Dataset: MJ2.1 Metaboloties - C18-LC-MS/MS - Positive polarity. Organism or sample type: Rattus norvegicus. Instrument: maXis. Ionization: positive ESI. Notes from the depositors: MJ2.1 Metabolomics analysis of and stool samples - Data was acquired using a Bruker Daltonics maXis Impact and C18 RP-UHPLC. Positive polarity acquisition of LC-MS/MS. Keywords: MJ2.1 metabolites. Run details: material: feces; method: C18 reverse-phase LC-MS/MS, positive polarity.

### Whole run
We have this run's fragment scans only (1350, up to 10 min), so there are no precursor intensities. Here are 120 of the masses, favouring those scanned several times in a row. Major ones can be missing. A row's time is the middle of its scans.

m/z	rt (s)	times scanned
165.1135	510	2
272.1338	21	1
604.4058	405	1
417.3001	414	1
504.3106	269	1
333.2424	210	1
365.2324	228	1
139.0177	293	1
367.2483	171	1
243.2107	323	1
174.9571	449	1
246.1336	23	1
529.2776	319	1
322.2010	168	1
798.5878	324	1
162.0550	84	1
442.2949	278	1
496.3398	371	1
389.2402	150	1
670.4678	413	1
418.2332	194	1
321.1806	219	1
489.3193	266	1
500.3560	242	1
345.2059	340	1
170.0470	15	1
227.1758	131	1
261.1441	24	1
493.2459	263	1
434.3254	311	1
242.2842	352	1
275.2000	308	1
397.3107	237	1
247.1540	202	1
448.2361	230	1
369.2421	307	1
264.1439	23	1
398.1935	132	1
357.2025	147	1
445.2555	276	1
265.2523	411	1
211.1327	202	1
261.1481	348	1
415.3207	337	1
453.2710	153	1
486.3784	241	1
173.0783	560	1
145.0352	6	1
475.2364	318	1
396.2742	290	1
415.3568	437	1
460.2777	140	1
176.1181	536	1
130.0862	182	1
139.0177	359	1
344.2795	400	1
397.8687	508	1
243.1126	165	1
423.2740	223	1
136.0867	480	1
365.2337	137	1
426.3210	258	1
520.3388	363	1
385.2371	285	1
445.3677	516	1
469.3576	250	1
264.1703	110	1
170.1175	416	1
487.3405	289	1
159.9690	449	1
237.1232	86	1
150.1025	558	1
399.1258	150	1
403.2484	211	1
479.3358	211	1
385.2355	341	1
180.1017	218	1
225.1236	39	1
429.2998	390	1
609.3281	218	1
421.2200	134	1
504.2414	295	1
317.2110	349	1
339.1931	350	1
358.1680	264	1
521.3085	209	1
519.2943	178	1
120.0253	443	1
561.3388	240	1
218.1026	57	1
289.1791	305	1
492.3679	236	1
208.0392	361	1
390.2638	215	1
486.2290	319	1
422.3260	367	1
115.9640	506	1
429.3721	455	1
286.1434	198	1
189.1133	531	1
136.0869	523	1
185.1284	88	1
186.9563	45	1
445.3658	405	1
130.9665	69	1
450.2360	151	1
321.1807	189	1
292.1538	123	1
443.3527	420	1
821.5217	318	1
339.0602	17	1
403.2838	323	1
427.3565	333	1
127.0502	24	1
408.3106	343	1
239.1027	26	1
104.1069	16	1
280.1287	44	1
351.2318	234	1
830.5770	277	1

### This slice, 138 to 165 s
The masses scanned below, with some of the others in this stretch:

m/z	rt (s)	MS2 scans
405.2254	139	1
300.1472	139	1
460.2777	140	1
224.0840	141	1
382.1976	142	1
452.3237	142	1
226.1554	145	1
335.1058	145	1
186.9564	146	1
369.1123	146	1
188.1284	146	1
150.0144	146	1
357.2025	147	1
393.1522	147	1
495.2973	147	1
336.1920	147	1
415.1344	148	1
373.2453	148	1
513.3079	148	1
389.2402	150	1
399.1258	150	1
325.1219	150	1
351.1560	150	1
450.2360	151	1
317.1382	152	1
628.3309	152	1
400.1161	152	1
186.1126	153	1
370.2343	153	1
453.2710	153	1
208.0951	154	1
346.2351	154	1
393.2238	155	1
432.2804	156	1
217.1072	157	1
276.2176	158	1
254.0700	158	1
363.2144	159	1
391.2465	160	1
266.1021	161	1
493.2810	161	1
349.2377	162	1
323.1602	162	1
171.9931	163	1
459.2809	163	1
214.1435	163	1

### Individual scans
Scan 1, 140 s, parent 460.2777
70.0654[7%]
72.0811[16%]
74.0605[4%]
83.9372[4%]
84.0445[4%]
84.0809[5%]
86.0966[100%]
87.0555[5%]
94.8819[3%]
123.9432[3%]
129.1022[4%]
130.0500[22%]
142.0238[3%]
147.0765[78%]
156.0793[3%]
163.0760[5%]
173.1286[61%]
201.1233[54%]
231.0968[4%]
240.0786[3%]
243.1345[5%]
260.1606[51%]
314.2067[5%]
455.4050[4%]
C20H38N5O7+; most likely C20H37N5O7 as [M+H]+. No structure assigned.
Annotated peaks:
  m/z 70.0654 C4H8N+
  m/z 72.0811 C4H10N+
  m/z 84.0445 C4H6NO+
  m/z 84.0809 C5H10N+
  m/z 86.0966 C5H12N+
  m/z 87.0555 C3H7N2O+
  m/z 130.0500 C5H8NO3+
  m/z 147.0765 C5H11N2O3+
  m/z 163.0760 C10H11O2+
  m/z 173.1286 C8H17N2O2+
  m/z 201.1233 C9H17N2O3+
  m/z 243.1345 C11H19N2O4+
  m/z 260.1606 C11H22N3O4+
  m/z 314.2067 C15H28N3O4+ (C5H10N2O3 lost)

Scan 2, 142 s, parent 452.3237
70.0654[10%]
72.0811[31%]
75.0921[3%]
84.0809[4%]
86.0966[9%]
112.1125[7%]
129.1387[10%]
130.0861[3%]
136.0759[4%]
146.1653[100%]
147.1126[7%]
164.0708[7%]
Low-mass fragments fit 147.1126 C6H15N2O2+, 146.1653 C7H20N3+, 129.1387 C7H17N2+, 112.1125 C7H14N+, 86.0966 C5H12N+, 72.0811 C4H10N+, 70.0654 C4H8N+. Ranked ion formulas (unconfirmed): C23H42N5O4+ 0.39.

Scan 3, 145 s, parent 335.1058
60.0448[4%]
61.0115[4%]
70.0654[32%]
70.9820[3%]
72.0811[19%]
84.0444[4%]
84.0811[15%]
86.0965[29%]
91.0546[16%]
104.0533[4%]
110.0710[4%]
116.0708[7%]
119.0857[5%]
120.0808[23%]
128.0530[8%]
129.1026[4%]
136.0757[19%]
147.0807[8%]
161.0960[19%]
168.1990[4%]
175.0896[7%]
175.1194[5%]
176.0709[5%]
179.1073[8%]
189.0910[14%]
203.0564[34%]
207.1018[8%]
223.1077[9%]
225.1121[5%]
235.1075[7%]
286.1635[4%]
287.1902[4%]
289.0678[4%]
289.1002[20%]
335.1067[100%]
Ion formula probably C16H19N2O4S+.
Chance of each structure for C16H18N2O4S [M+H]+:
  Penicillin G, CC1(C)SC2C(NC(=O)Cc3ccccc3)C(=O)N2C1C(=O)O: 0.11
  other: 0.89
Annotated peaks:
  m/z 60.0448 C2H6NO+
  m/z 61.0115 C2H5S+
  m/z 70.0654 C4H8N+
  m/z 72.0811 C4H10N+
  m/z 84.0444 C4H6NO+
  m/z 84.0811 C5H10N+
  m/z 86.0965 C5H12N+
  m/z 91.0546 C7H7+
  m/z 104.0533 C4H10NS+
  m/z 116.0708 C5H10NO2+
  m/z 119.0857 C9H11+
  m/z 120.0808 C8H10N+
  m/z 128.0530 C6H10NS+
  m/z 129.1026 C6H13N2O+
  m/z 136.0757 C8H10NO+ (C8H9NO3S lost)
  m/z 147.0807 C10H11O+ (C6H8N2O3S lost)
  m/z 161.0960 C11H13O+ (C5H6N2O3S lost)
  m/z 176.0709 C10H10NO2+ (C6H9NO2S lost)
  m/z 179.1073 C11H15O2+ (C5H4N2O2S lost)
  m/z 189.0910 C12H13O2+ (C4H6N2O2S lost)
  m/z 207.1018 C12H15O3+ (C4H4N2OS lost)
  m/z 223.1077 C11H15N2O3+ (C5H4OS lost)
  m/z 225.1121 C12H17O4+ (C4H2N2S lost)
  m/z 235.1075 C12H15N2O3+ (C4H4OS lost)
  m/z 289.1002 C15H17N2O2S+ (CH2O2 lost)
  m/z 335.1067 C16H19N2O4S+ (precursor)

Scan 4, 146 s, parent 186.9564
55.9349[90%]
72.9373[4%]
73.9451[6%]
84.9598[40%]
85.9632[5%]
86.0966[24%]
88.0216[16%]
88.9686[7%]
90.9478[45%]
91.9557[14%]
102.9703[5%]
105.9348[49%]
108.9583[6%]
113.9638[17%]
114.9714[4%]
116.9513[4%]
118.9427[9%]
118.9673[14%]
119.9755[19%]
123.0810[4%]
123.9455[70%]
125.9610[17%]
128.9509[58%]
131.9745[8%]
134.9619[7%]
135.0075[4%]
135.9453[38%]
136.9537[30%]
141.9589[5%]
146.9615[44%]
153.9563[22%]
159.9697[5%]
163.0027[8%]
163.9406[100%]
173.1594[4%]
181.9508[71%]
Reads as inorganic or metal-containing ion.

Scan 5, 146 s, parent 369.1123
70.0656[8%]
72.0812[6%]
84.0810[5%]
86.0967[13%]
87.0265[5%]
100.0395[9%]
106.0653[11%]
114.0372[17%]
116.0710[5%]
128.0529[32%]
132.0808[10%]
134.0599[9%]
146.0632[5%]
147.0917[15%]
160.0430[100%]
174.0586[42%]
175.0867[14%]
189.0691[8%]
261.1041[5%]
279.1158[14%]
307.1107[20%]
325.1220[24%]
[M+H]+ of C16H20N2O6S; best candidate, uncertain: CC1(C)SC(C(NC(=O)C(O)c2ccccc2)C(=O)O)NC1C(=O)O.
Chance of each structure for C16H20N2O6S [M+H]+:
  CC1(C)SC(C(NC(=O)C(O)c2ccccc2)C(=O)O)NC1C(=O)O: 0.65
  other: 0.35
Annotated peaks:
  m/z 70.0656 C4H8N+
  m/z 72.0812 C4H10N+
  m/z 84.0810 C5H10N+
  m/z 86.0967 C5H12N+
  m/z 87.0265 C4H7S+
  m/z 100.0395 C4H6NO2+
  m/z 106.0653 C7H8N+
  m/z 114.0372 C5H8NS+
  m/z 116.0710 C5H10NO2+
  m/z 128.0529 C6H10NS+
  m/z 132.0808 C9H10N+
  m/z 134.0599 C8H8NO+
  m/z 146.0632 C6H12NOS+
  m/z 147.0917 C9H11N2+
  m/z 160.0430 C6H10NO2S+
  m/z 174.0586 C7H12NO2S+ (C9H9NO4 lost)
  m/z 175.0867 C10H11N2O+ (C6H10O5S lost)
  m/z 279.1158 C14H19N2O2S+ (C2H2O4 lost)
  m/z 307.1107 C15H19N2O3S+ (CH2O3 lost)
  m/z 325.1220 C15H21N2O4S+ (CO2 lost)

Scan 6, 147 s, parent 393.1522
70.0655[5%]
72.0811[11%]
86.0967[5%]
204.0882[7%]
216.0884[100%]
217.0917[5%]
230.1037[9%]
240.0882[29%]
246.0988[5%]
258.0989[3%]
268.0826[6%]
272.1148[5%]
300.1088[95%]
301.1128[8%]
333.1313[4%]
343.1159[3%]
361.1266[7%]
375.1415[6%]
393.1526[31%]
[M+H]+ of C16H20N6O6; best candidate, uncertain: COC(=O)NC(C(=O)OC)C(O)Cc1c(C)nc2n(C)c3nc[nH]c3c(=O)n12.
Chance of each structure for C16H20N6O6 [M+H]+:
  COC(=O)NC(C(=O)OC)C(O)Cc1c(C)nc2n(C)c3nc[nH]c3c(=O)n12: 0.66
  COC(=O)NC(CC(O)c1c(C)nc2n(C)c3nc[nH]c3c(=O)n12)C(=O)OC (in silico): 0.03
  other: 0.31
Annotated peaks:
  m/z 70.0655 C4H8N+
  m/z 72.0811 C4H10N+
  m/z 86.0967 C5H12N+
  m/z 204.0882 C9H10N5O+ (C7H11NO5 lost)
  m/z 216.0884 C10H10N5O+ (C6H11NO5 lost)
  m/z 230.1037 C11H12N5O+ (C5H9NO5 lost)
  m/z 240.0882 C12H10N5O+ (C4H11NO5 lost)
  m/z 246.0988 C11H12N5O2+ (C5H9NO4 lost)
  m/z 272.1148 C13H14N5O2+ (C3H7NO4 lost)
  m/z 300.1088 C14H14N5O3+ (C2H7NO3 lost)
  m/z 361.1266 C15H17N6O5+ (CH4O lost)
  m/z 375.1415 C16H19N6O5+ (H2O lost)
  m/z 393.1526 C16H21N6O6+ (precursor)

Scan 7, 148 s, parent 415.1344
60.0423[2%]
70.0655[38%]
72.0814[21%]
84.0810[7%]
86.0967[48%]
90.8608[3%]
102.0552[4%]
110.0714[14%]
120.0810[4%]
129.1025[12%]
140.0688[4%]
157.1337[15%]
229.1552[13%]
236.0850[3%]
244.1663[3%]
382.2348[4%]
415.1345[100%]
Comes out with scan 6, and together they fit one molecule, C16H20N6O6, as [M+H]+ there and [M+Na]+ here. [M+Na]+ of C16H20N6O6; best candidate, uncertain: COC(=O)NC(C(=O)OC)C(O)Cc1c(C)nc2n(C)c3nc[nH]c3c(=O)n12. Likely class: Carboxylic acids and derivatives. This ion alone may not settle the call.
Annotated peaks:
  m/z 70.0655 C4H8N+
  m/z 72.0814 C4H10N+
  m/z 84.0810 C5H10N+
  m/z 86.0967 C5H12N+
  m/z 102.0552 C4H8NO2+
  m/z 110.0714 C5H8N3+
  m/z 120.0810 C8H10N+
  m/z 129.1025 C6H13N2O+
  m/z 140.0688 C5H11NNaO2+
  m/z 157.1337 C8H17N2O+
  m/z 415.1345 C16H20N6NaO6+ (precursor)

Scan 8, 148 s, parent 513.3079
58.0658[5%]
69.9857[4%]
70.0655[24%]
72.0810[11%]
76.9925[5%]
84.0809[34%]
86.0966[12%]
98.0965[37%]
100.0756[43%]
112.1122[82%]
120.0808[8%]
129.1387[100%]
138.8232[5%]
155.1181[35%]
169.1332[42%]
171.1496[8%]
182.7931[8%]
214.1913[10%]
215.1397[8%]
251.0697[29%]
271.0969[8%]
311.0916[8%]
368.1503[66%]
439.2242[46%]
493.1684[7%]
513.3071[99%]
Ion formula probably C28H41N4O5+. This ion alone may not settle the call.
Annotated peaks:
  m/z 58.0658 C3H8N+
  m/z 70.0655 C4H8N+
  m/z 72.0810 C4H10N+
  m/z 84.0809 C5H10N+
  m/z 86.0966 C5H12N+
  m/z 98.0965 C6H12N+
  m/z 100.0756 C5H10NO+
  m/z 112.1122 C7H14N+
  m/z 120.0808 C8H10N+
  m/z 129.1387 C7H17N2+
  m/z 155.1181 C8H15N2O+
  m/z 169.1332 C9H17N2O+
  m/z 171.1496 C9H19N2O+
  m/z 214.1913 C11H24N3O+
  m/z 215.1397 C10H19N2O3+
  m/z 251.0697 C16H11O3+
  m/z 311.0916 C18H15O5+
  m/z 368.1503 C21H22NO5+ (C7H19N3 lost)
  m/z 439.2242 C25H31N2O5+ (C3H10N2 lost)
  m/z 513.3071 C28H41N4O5+ (precursor)

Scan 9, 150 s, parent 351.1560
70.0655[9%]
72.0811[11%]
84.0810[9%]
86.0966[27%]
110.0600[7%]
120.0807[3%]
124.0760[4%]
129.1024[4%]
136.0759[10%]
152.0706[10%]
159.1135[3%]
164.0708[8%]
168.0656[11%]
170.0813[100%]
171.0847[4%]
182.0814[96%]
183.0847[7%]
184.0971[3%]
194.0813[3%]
Low-mass fragments fit 170.0813 C8H12NO3+, 136.0759 C8H10NO+, 86.0966 C5H12N+, 84.0810 C5H10N+, 72.0811 C4H10N+, 70.0655 C4H8N+. Ranked ion formulas (unconfirmed): C17H23N2O6+ 0.20.

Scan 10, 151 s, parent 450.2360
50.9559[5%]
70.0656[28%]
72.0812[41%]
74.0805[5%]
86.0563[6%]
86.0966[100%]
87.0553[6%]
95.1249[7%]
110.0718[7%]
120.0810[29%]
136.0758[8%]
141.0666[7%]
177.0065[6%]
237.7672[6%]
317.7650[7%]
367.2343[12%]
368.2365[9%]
C21H32N5O6+; most likely C21H31N5O6 as [M+H]+. No structure assigned.
Annotated peaks:
  m/z 70.0656 C4H8N+
  m/z 72.0812 C4H10N+
  m/z 86.0966 C5H12N+
  m/z 87.0553 C3H7N2O+
  m/z 110.0718 C5H8N3+
  m/z 120.0810 C8H10N+
  m/z 136.0758 C8H10NO+
  m/z 141.0666 C6H9N2O2+
  m/z 367.2343 C18H31N4O4+ (C3HNO2 lost)

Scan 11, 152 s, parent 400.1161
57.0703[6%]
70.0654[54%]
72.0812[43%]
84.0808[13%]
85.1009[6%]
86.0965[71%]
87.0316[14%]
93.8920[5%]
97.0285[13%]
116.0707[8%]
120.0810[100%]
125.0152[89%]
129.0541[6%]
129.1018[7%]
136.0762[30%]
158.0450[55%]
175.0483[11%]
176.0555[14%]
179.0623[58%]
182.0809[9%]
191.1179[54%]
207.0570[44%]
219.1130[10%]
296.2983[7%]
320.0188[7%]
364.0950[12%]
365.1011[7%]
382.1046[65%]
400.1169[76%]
Neutral losses: H2O to 382.1046, 2 H2O to 364.0950. Low-mass fragments fit 136.0762 C8H10NO+, 120.0810 C8H10N+, 116.0707 C5H10NO2+, 97.0285 C5H5O2+, 86.0965 C5H12N+, 85.1009 C6H13+, 84.0808 C5H10N+, 72.0812 C4H10N+, 70.0654 C4H8N+, 57.0703 C4H9+. Ranked ion formulas (unconfirmed): C18H23ClNO7+ 0.29.

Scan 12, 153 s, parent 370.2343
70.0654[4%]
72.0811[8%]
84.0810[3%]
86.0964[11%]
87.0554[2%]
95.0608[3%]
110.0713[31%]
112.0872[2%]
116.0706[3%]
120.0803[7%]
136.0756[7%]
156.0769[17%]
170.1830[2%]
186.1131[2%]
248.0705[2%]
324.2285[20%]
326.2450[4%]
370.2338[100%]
Ion formula probably C18H32N3O5+. A better scan would help confirm this.
Annotated peaks:
  m/z 70.0654 C4H8N+
  m/z 72.0811 C4H10N+
  m/z 84.0810 C5H10N+
  m/z 86.0964 C5H12N+
  m/z 87.0554 C3H7N2O+
  m/z 95.0608 C5H7N2+
  m/z 110.0713 C5H8N3+
  m/z 112.0872 C5H10N3+
  m/z 116.0706 C5H10NO2+
  m/z 120.0803 C8H10N+
  m/z 136.0756 C8H10NO+
  m/z 156.0769 C6H10N3O2+
  m/z 186.1131 C9H16NO3+ (C9H16N2O2 lost)
  m/z 324.2285 C17H30N3O3+ (CH2O2 lost)
  m/z 326.2450 C17H32N3O3+ (CO2 lost)
  m/z 370.2338 C18H32N3O5+ (precursor)

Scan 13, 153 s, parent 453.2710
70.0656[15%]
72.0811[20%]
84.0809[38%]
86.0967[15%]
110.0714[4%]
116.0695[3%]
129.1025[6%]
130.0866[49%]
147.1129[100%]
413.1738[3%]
Ion formula probably C22H37N4O6+. This ion alone may not settle the call.
Annotated peaks:
  m/z 70.0656 C4H8N+
  m/z 72.0811 C4H10N+
  m/z 84.0809 C5H10N+
  m/z 86.0967 C5H12N+
  m/z 110.0714 C5H8N3+
  m/z 129.1025 C6H13N2O+
  m/z 130.0866 C6H12NO2+
  m/z 147.1129 C6H15N2O2+

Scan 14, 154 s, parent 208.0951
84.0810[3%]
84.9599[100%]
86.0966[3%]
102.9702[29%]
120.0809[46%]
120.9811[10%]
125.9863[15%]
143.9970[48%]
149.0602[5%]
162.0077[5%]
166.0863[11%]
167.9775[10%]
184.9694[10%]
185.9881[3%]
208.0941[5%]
Composition C9H15NNaO3+; not identified further. This ion alone may not settle the call. Much of the strong signal is not assigned to this ion.

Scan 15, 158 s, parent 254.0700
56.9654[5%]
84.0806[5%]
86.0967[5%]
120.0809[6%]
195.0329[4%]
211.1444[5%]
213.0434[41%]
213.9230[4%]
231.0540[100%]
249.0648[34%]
Reads as metal adduct ion.

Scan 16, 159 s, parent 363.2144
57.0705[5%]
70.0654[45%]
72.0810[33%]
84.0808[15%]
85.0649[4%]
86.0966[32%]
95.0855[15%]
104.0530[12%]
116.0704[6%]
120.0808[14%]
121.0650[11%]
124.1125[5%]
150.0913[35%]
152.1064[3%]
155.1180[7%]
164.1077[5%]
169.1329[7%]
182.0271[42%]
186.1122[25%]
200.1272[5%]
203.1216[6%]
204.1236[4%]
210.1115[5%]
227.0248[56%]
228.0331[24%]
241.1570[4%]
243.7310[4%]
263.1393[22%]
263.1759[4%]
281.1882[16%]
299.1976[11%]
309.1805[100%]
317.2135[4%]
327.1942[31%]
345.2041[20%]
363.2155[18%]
Neutral losses: H2O to 345.2041, 2 H2O to 327.1942, CH2O2 + H2O to 299.1976. Low-mass fragments fit 155.1180 C8H15N2O+, 124.1125 C8H14N+, 121.0650 C8H9O+, 120.0808 C8H10N+, 116.0704 C5H10NO2+, 95.0855 C7H11+, 86.0966 C5H12N+, 84.0808 C5H10N+, 72.0810 C4H10N+, 70.0654 C4H8N+.

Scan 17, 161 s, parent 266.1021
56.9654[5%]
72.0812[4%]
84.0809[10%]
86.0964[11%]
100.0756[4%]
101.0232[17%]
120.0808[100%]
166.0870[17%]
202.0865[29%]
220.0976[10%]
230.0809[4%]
Likely N-succinyl-phenylalanine, O=C(O)CCC(=O)NC(Cc1ccccc1)C(=O)O (C13H15NO5, [M+H]+).
Chance of each structure for C13H15NO5 [M+H]+:
  N-succinyl-phenylalanine, O=C(O)CCC(=O)NC(Cc1ccccc1)C(=O)O: 0.73
  other: 0.27
Annotated peaks:
  m/z 72.0812 C4H10N+ (C9H6O5 lost)
  m/z 84.0809 C5H10N+ (C8H6O5 lost)
  m/z 86.0964 C5H12N+ (C8H4O5 lost)
  m/z 100.0756 C5H10NO+ (C8H6O4 lost)
  m/z 101.0232 C4H5O3+ (C9H11NO2 lost)
  m/z 120.0808 C8H10N+ phenylalanine immonium
  m/z 166.0870 C9H12NO2+ (C4H4O3 lost)
  m/z 202.0865 C12H12NO2+ (CH2O2 + H2O lost)
  m/z 220.0976 C12H14NO3+ (CH2O2 lost)
  m/z 230.0809 C13H12NO3+ (2 H2O lost)

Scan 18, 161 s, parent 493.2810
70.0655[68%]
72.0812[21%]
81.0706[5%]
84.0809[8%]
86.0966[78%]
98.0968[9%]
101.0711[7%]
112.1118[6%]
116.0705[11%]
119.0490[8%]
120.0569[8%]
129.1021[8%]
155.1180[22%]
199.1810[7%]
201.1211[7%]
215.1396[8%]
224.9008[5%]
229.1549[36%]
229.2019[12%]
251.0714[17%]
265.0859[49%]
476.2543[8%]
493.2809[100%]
[M+H]+ of C28H36N4O4; a weak lead is O=C1C2c3cc(ccc3OC2c2ccc(O)cc2)C2CC(O)=NCCCN1CCCCNCCCN2 or something close to it. A better scan would help confirm this.
Chance of each structure for C28H36N4O4 [M+H]+:
  O=C1C2c3cc(ccc3OC2c2ccc(O)cc2)C2CC(O)=NCCCN1CCCCNCCCN2: 0.30
  O=C1CC2NCCCCNCCCN(CCCN1)C(=O)C1c3cc2ccc3OC1c1ccc(O)cc1: 0.07
  O=C1CC2NCCCNCCCCN(CCCN1)C(=O)C=Cc1ccc(O)c(c1)Oc1ccc2cc1: 0.06
  O=C1CC2NCCCNCCCCN(CCCN1)C(=O)C1c3c(cccc32)OC1c1ccc(O)cc1: 0.05
  other: 0.52
Annotated peaks:
  m/z 70.0655 C4H8N+
  m/z 72.0812 C4H10N+
  m/z 81.0706 C6H9+
  m/z 84.0809 C5H10N+
  m/z 86.0966 C5H12N+
  m/z 98.0968 C6H12N+
  m/z 101.0711 C4H9N2O+
  m/z 112.1118 C7H14N+
  m/z 116.0705 C5H10NO2+
  m/z 119.0490 C8H7O+
  m/z 120.0569 C8H8O+•
  m/z 129.1021 C6H13N2O+
  m/z 155.1180 C8H15N2O+
  m/z 199.1810 C11H23N2O+
  m/z 215.1396 C10H19N2O3+
  m/z 229.1549 C11H21N2O3+
  m/z 229.2019 C11H25N4O+
  m/z 251.0714 C16H11O3+
  m/z 265.0859 C17H13O3+
  m/z 476.2543 C28H34N3O4+ (NH3 lost)
  m/z 493.2809 C28H37N4O4+ (precursor)

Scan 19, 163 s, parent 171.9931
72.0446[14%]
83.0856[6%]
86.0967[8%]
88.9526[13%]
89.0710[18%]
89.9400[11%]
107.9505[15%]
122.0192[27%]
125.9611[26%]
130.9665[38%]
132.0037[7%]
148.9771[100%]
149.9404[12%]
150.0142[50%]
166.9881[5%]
Reads as inorganic or metal-containing ion.

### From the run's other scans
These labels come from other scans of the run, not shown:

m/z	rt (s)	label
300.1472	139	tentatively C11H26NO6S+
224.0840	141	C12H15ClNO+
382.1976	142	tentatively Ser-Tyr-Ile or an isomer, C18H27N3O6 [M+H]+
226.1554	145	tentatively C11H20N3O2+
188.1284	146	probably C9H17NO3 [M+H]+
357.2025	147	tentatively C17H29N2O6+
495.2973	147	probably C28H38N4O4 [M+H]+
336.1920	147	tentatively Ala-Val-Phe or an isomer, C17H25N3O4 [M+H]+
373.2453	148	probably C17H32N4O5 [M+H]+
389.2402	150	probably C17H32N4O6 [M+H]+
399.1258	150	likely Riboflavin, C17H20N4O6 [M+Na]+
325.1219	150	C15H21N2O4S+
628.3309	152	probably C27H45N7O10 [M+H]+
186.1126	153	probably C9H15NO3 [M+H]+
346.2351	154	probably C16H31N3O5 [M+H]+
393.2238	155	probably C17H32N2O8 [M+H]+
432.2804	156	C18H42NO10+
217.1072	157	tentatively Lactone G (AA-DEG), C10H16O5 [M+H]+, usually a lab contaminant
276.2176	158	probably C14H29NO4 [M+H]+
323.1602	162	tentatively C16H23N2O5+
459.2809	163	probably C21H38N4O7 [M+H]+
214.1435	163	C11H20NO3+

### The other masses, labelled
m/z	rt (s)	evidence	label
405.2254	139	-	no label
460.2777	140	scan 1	probably C20H37N5O7 [M+H]+
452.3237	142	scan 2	no label
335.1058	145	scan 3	tentatively C16H19N2O4S+
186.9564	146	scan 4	probably an inorganic or metal-containing ion
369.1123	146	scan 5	tentatively CC1(C)SC(C(NC(=O)C(O)c2ccccc2)C(=O)O)NC1C(=O)O, C16H20N2O6S [M+H]+
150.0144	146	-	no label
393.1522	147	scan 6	tentatively COC(=O)NC(C(=O)OC)C(O)Cc1c(C)nc2n(C)c3nc[nH]c3c(=O)n12, C16H20N6O6 [M+H]+
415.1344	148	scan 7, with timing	probably [M+Na]+ of the molecule that gives 393.1522 (C16H20N6O6)
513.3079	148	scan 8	tentatively C28H41N4O5+
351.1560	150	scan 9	no label
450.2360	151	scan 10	probably C21H31N5O6 [M+H]+
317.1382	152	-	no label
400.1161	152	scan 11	no label
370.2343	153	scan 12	tentatively C18H32N3O5+
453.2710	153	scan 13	tentatively C22H37N4O6+
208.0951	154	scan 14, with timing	probably [M+Na]+ of the molecule that gives 186.1126 (C9H15NO3)
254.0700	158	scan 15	probably a metal adduct ion
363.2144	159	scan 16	no label
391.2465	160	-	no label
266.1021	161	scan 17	likely N-succinyl-phenylalanine, C13H15NO5 [M+H]+
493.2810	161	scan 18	tentatively O=C1C2c3cc(ccc3OC2c2ccc(O)cc2)C2CC(O)=NCCCN1CCCCNCCCN2 or an isomer, C28H36N4O4 [M+H]+
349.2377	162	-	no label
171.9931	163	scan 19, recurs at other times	probably an inorganic or metal-containing ion (perhaps background, or a peak's tail)

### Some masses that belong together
- At 147 s, 2 masses probably come from one molecule, tentatively COC(=O)NC(C(=O)OC)C(O)Cc1c(C)nc2n(C)c3nc[nH]c3c(=O)n12 (C16H20N6O6): 393.1522 [M+H]+ and 415.1344 [M+Na]+.
- At 153 s, 2 masses probably come from one molecule, C9H15NO3: 186.1126 [M+H]+ and 208.0951 [M+Na]+.